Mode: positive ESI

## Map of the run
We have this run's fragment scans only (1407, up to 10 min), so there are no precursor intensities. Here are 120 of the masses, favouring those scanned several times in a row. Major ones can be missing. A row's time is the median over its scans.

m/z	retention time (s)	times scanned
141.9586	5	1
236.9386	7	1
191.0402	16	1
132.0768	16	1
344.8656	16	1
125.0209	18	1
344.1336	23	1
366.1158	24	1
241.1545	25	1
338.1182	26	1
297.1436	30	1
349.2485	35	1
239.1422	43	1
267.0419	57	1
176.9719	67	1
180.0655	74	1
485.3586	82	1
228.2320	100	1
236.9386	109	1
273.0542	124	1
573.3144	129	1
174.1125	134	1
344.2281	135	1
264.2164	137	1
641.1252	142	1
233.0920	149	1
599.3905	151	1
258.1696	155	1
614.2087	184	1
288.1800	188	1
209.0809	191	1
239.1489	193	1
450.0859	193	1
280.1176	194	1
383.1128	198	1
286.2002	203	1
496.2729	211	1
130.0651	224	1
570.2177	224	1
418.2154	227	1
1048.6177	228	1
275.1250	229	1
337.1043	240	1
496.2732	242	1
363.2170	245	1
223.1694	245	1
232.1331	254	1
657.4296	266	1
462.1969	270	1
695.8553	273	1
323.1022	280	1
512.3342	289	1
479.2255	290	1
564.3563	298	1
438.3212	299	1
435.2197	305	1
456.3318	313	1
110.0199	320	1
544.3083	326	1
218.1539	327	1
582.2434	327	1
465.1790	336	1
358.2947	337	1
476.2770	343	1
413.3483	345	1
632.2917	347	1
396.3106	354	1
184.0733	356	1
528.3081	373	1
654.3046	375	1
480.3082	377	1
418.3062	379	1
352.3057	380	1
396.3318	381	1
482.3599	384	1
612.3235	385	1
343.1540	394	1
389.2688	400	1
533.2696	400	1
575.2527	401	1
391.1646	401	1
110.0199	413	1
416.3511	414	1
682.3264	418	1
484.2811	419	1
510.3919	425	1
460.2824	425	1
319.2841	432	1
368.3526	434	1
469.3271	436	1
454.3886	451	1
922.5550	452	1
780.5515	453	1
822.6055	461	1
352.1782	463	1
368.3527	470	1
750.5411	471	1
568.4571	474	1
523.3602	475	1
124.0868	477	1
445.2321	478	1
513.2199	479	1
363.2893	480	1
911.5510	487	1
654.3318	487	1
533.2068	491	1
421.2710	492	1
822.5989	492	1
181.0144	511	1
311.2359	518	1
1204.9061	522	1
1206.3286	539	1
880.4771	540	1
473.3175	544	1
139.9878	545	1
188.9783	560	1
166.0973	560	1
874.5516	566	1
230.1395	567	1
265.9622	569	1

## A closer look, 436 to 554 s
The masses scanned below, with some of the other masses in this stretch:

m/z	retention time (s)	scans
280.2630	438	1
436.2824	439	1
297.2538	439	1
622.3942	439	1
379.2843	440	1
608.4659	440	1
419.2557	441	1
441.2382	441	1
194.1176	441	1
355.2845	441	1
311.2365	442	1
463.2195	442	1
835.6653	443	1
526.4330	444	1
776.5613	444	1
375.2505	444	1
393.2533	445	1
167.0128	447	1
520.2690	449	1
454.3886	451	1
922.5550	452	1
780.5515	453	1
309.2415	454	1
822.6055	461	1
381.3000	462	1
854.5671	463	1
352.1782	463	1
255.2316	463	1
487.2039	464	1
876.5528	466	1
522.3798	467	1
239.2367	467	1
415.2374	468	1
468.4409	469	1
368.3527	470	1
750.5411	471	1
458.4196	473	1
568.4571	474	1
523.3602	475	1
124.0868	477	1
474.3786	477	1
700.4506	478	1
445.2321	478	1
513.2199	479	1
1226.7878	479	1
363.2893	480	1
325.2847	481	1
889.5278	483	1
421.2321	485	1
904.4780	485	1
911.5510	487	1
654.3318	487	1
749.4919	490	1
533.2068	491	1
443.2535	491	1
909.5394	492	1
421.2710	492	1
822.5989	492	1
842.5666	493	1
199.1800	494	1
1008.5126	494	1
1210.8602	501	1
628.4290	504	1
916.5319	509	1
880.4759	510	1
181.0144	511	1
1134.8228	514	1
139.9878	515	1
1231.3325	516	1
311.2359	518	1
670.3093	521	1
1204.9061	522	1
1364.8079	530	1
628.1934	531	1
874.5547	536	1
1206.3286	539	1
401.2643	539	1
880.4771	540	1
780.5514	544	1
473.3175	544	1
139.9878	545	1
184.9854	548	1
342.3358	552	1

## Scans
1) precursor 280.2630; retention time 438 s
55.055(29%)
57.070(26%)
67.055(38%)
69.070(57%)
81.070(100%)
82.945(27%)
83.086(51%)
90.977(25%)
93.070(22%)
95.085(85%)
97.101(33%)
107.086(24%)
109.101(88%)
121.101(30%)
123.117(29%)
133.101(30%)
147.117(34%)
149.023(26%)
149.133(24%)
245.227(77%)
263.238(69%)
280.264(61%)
Losses from the precursor: NH3 to 263.238, H2O + NH3 to 245.227. A weak lead: FA 18:2 amide, C18H33NO, [M+H]+.

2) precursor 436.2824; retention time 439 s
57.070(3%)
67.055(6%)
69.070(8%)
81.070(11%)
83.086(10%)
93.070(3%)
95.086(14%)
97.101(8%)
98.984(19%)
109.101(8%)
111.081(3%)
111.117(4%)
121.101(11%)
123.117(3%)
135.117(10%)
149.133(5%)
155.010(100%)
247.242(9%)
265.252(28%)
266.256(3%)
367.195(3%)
Best ion formula, uncertain: C21H43NO6P+. Likely class: Glycerophospholipids.

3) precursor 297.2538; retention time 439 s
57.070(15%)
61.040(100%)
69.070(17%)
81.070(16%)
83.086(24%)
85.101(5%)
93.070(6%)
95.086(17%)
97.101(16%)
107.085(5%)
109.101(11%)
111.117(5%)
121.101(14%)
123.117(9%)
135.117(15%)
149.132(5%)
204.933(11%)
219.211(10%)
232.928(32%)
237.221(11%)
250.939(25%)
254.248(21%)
Losses from the precursor: HNCO to 254.248. By mass alone: 97.101 C7H13+, 95.086 C7H11+, 83.086 C6H11+, 81.070 C6H9+, 69.070 C5H9+.

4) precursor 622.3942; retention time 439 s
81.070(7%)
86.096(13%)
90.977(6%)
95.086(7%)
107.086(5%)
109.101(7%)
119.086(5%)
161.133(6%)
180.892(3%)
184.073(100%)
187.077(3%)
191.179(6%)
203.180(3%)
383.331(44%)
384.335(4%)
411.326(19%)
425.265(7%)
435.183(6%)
By mass alone: 161.133 C12H17+, 109.101 C8H13+, 95.086 C7H11+, 86.096 C5H12N+, 81.070 C6H9+.

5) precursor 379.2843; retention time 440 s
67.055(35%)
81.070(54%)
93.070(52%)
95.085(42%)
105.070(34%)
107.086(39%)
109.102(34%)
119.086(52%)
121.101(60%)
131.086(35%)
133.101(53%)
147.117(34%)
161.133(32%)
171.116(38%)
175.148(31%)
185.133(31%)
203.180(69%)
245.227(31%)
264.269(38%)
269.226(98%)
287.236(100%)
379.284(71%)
Ion C23H39O4+, likely [M+H]+ of C23H38O4; structure open.

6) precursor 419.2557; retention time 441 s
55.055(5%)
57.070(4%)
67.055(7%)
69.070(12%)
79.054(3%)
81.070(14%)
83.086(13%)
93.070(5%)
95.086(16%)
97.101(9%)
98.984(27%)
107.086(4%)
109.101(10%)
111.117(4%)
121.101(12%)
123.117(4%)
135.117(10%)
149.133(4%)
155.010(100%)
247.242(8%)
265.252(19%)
Tentatively CPA(18:1(9Z)/0:0), CCCCCCCCC=CCCCCCCCC(=O)OCC1COP(=O)(O)O1 or a related isomer (C21H39O6P, [M+H]+). Likely class: Glycerophospholipids.

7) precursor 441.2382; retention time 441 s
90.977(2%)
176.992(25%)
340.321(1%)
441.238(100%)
Elutes with scan 6, and the two masses fit one molecule, C21H39O6P, as [M+H]+ there and [M+Na]+ here. [M+Na]+ of C21H39O6P; probably CPA(18:1(9Z)/0:0), CCCCCCCCC=CCCCCCCCC(=O)OCC1COP(=O)(O)O1 or a near isomer.

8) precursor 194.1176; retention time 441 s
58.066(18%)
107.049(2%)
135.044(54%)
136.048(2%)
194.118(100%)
Losses from the precursor: C3H9N to 135.044. [M]+ of C11H16NO2; best candidate, uncertain: (4-carboxyphenyl)methyl-trimethylazanium, C[N+](C)(C)Cc1ccc(C(=O)O)cc1.
Possible structures for C11H16NO2 [M]+ (probability): (4-carboxyphenyl)methyl-trimethylazanium, C[N+](C)(C)Cc1ccc(C(=O)O)cc1, p=0.58 | (3-carboxyphenyl)methyl-trimethylazanium, C[N+](C)(C)Cc1cccc(C(=O)O)c1, p=0.06 | none of these, p=0.36

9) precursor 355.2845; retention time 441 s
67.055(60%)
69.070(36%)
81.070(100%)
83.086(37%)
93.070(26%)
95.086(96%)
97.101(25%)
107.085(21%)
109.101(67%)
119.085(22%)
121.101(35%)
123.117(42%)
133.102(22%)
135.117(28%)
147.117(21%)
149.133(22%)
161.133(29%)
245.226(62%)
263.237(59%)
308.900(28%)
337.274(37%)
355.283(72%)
Losses from the precursor: H2O to 337.274. Ion C21H39O4+, likely [M+H]+ of C21H38O4; structure open.

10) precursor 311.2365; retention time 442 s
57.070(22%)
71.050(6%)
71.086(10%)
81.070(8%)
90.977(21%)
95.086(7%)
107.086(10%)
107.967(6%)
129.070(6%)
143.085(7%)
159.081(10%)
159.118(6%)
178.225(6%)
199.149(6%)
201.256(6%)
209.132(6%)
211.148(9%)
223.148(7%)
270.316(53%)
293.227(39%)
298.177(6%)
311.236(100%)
Losses from the precursor: H2O to 293.227. Composition C22H31O+; not identified further. A better scan would help confirm this.

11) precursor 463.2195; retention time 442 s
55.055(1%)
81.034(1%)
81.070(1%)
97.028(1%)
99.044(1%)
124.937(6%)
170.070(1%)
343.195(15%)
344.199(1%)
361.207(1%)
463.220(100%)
Comes out with scan 7, and the two masses fit one molecule, C21H39O6P, as [M+Na]+ there and [M+2Na-H]+ here. From this scan alone: By mass alone: 99.044 C5H7O2+, 97.028 C5H5O2+, 81.034 C5H5O+.

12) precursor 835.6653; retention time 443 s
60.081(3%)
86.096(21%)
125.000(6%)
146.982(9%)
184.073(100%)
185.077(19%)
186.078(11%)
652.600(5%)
Best ion formula, uncertain: C47H93N2NaO6P+.

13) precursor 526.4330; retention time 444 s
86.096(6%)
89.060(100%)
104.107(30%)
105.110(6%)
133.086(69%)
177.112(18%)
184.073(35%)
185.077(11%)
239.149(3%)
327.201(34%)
By mass alone: 133.086 C6H13O3+, 104.107 C5H14NO+, 89.060 C4H9O2+, 86.096 C5H12N+. Commonly read as 133.086 (polyethylene glycol unit), 104.107 (choline), 89.060 (polyethylene glycol unit), though other structures fit.

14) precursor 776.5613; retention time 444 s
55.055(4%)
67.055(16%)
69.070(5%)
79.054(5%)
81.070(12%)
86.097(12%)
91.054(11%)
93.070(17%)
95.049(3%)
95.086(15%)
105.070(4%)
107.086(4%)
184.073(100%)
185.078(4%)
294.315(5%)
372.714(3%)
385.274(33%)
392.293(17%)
Best ion formula, uncertain: C45H79NO7P+. Likely class: Glycerophospholipids.

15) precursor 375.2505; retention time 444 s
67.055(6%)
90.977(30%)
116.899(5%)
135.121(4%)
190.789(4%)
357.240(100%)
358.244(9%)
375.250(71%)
Losses from the precursor: H2O to 357.240. Best ion formula, uncertain: C21H36NaO4+.
Possible structures for C21H36O4 [M+Na]+ (probability): CCCCCC(C)(O)C=CC1CCC(=O)C1CCCCCCC(=O)O, p=0.18 | none of these, p=0.82

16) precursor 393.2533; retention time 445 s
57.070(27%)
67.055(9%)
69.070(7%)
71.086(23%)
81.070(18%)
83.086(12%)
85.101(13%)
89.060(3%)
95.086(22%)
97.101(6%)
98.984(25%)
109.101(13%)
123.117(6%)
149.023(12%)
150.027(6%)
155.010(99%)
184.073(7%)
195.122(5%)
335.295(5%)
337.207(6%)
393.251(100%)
By mass alone: 109.101 C8H13+, 95.086 C7H11+, 81.070 C6H9+, 71.086 C5H11+, 57.070 C4H9+.

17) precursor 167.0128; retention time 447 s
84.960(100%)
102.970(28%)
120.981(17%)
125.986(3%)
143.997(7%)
Reads as inorganic or metal-containing ion.

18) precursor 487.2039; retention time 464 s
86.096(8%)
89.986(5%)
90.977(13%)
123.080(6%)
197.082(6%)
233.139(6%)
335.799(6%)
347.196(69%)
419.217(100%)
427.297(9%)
By mass alone: 123.080 C8H11O+, 86.096 C5H12N+. Ranked ion formulas (unconfirmed): C23H32N2NaO8+, score 0.09.

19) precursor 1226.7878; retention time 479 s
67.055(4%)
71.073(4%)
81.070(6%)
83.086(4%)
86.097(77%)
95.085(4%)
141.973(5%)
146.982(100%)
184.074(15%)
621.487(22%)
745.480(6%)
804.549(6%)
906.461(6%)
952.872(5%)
By mass alone: 86.097 C5H12N+, 81.070 C6H9+.

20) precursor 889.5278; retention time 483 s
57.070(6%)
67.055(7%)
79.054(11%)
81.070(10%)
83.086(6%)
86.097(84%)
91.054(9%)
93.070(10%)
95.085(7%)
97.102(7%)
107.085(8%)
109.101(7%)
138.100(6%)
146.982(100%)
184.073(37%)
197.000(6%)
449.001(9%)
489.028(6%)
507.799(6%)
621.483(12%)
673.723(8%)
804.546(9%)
By mass alone: 93.070 C7H9+, 91.054 C7H7+, 86.097 C5H12N+, 81.070 C6H9+, 79.054 C6H7+.

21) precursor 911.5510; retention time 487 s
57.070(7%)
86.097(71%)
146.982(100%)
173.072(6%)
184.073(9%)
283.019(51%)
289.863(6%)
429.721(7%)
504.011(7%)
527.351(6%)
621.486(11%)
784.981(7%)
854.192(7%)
By mass alone: 86.097 C5H12N+, 57.070 C4H9+.

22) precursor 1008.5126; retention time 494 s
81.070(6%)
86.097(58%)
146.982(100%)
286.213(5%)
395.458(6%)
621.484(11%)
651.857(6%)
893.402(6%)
By mass alone: 86.097 C5H12N+, 81.070 C6H9+. Commonly read as 86.097 (leucine or isoleucine immonium), though other structures fit.

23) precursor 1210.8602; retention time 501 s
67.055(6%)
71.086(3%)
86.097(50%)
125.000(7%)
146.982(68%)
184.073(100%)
By mass alone: 86.097 C5H12N+, 67.055 C5H7+.

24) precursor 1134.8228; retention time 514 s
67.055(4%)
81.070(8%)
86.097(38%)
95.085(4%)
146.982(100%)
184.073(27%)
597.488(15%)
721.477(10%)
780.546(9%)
By mass alone: 86.097 C5H12N+, 81.070 C6H9+.

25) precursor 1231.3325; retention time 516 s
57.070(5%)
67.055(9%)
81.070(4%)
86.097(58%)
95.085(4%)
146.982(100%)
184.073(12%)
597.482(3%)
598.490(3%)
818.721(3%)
By mass alone: 86.097 C5H12N+, 67.055 C5H7+.

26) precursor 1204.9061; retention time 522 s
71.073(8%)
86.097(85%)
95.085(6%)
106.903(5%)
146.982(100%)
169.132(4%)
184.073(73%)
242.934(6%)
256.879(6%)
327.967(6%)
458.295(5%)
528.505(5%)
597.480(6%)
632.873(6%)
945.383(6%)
By mass alone: 95.085 C7H11+, 86.097 C5H12N+.

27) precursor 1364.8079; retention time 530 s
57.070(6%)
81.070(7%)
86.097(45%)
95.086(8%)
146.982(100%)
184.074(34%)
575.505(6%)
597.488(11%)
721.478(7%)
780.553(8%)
By mass alone: 95.086 C7H11+, 86.097 C5H12N+, 81.070 C6H9+, 57.070 C4H9+.

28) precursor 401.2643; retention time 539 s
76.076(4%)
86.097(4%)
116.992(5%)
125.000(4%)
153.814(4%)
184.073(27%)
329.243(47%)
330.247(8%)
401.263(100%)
By mass alone: 86.097 C5H12N+, 76.076 C3H10NO+.

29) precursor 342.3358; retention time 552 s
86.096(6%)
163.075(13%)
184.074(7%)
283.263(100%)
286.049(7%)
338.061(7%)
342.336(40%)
Losses from the precursor: C3H9N to 283.263. Tentatively hexadecanoylcholine, CCCCCCCCCCCCCCCC(=O)OCC[N+](C)(C)C or a related isomer (C21H44NO2, [M]+). Likely class: Organonitrogen compounds.

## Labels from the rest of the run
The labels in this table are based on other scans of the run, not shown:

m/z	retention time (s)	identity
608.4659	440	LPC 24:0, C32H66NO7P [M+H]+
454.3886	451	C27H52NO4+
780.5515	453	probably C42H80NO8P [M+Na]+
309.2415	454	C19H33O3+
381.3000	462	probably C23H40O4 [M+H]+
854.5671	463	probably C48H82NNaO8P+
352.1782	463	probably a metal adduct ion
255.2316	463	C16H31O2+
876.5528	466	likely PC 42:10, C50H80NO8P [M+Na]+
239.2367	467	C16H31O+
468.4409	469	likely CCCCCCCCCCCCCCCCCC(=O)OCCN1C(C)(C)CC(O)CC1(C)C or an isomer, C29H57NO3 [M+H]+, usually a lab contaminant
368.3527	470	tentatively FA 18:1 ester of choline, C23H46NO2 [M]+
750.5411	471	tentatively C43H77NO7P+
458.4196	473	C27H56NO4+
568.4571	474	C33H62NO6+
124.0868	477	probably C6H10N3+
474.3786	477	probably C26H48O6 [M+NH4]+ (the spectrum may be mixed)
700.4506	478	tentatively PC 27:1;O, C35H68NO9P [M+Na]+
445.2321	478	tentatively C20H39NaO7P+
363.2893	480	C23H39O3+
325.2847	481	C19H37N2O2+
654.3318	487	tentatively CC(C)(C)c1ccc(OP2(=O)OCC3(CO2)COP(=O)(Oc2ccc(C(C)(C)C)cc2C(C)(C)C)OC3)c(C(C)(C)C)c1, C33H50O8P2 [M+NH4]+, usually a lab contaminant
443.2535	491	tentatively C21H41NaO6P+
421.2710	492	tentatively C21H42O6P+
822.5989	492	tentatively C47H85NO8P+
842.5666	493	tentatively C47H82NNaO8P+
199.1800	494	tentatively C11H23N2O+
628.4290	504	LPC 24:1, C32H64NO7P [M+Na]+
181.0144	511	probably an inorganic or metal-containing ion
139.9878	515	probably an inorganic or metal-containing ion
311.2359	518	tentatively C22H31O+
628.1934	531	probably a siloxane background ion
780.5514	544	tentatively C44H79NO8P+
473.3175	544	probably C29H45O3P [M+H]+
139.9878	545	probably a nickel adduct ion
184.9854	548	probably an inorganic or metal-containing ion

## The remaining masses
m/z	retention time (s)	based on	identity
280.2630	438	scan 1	tentatively FA 18:2 amide, C18H33NO [M+H]+
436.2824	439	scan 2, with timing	probably [M+NH4]+ of the molecule that gives 441.2382 (likely CPA(18:1(9Z)/0:0) or an isomer)
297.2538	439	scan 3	unknown
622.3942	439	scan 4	unknown
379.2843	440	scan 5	probably C23H38O4 [M+H]+
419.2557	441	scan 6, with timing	probably [M+H]+ of the molecule that gives 441.2382 (likely CPA(18:1(9Z)/0:0) or an isomer)
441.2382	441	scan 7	likely CPA(18:1(9Z)/0:0) or an isomer, C21H39O6P [M+Na]+
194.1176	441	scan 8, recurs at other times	tentatively (4-carboxyphenyl)methyl-trimethylazanium, C11H16NO2 [M]+, usually a lab contaminant (perhaps background, or a peak's tail)
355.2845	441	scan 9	probably C21H38O4 [M+H]+
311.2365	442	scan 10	probably C22H31O+
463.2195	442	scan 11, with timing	probably [M+2Na-H]+ of the molecule that gives 441.2382 (likely CPA(18:1(9Z)/0:0) or an isomer)
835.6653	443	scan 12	tentatively C47H93N2NaO6P+
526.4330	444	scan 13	unknown
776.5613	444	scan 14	tentatively C45H79NO7P+
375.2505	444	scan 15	tentatively C21H36NaO4+
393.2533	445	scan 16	unknown
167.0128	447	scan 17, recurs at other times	probably an inorganic or metal-containing ion (perhaps background, or a peak's tail)
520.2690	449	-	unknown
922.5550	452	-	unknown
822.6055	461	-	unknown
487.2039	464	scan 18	unknown
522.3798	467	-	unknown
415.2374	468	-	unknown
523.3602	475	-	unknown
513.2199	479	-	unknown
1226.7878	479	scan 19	unknown
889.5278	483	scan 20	unknown
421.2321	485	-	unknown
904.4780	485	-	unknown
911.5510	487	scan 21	unknown
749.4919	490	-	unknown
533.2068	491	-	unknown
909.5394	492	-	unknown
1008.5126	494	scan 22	unknown
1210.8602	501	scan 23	unknown
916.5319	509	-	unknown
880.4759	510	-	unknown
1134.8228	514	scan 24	unknown
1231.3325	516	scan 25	unknown
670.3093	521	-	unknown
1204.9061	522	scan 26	unknown
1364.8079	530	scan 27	unknown
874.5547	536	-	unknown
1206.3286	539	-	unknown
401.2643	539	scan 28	unknown
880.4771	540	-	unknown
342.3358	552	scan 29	tentatively hexadecanoylcholine or an isomer, C21H44NO2 [M]+

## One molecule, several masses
- At 441 s, 4 masses probably come from one molecule, likely CPA(18:1(9Z)/0:0) or an isomer (C21H39O6P): 441.2382 [M+Na]+, 419.2557 [M+H]+, 436.2824 [M+NH4]+ and 463.2195 [M+2Na-H]+.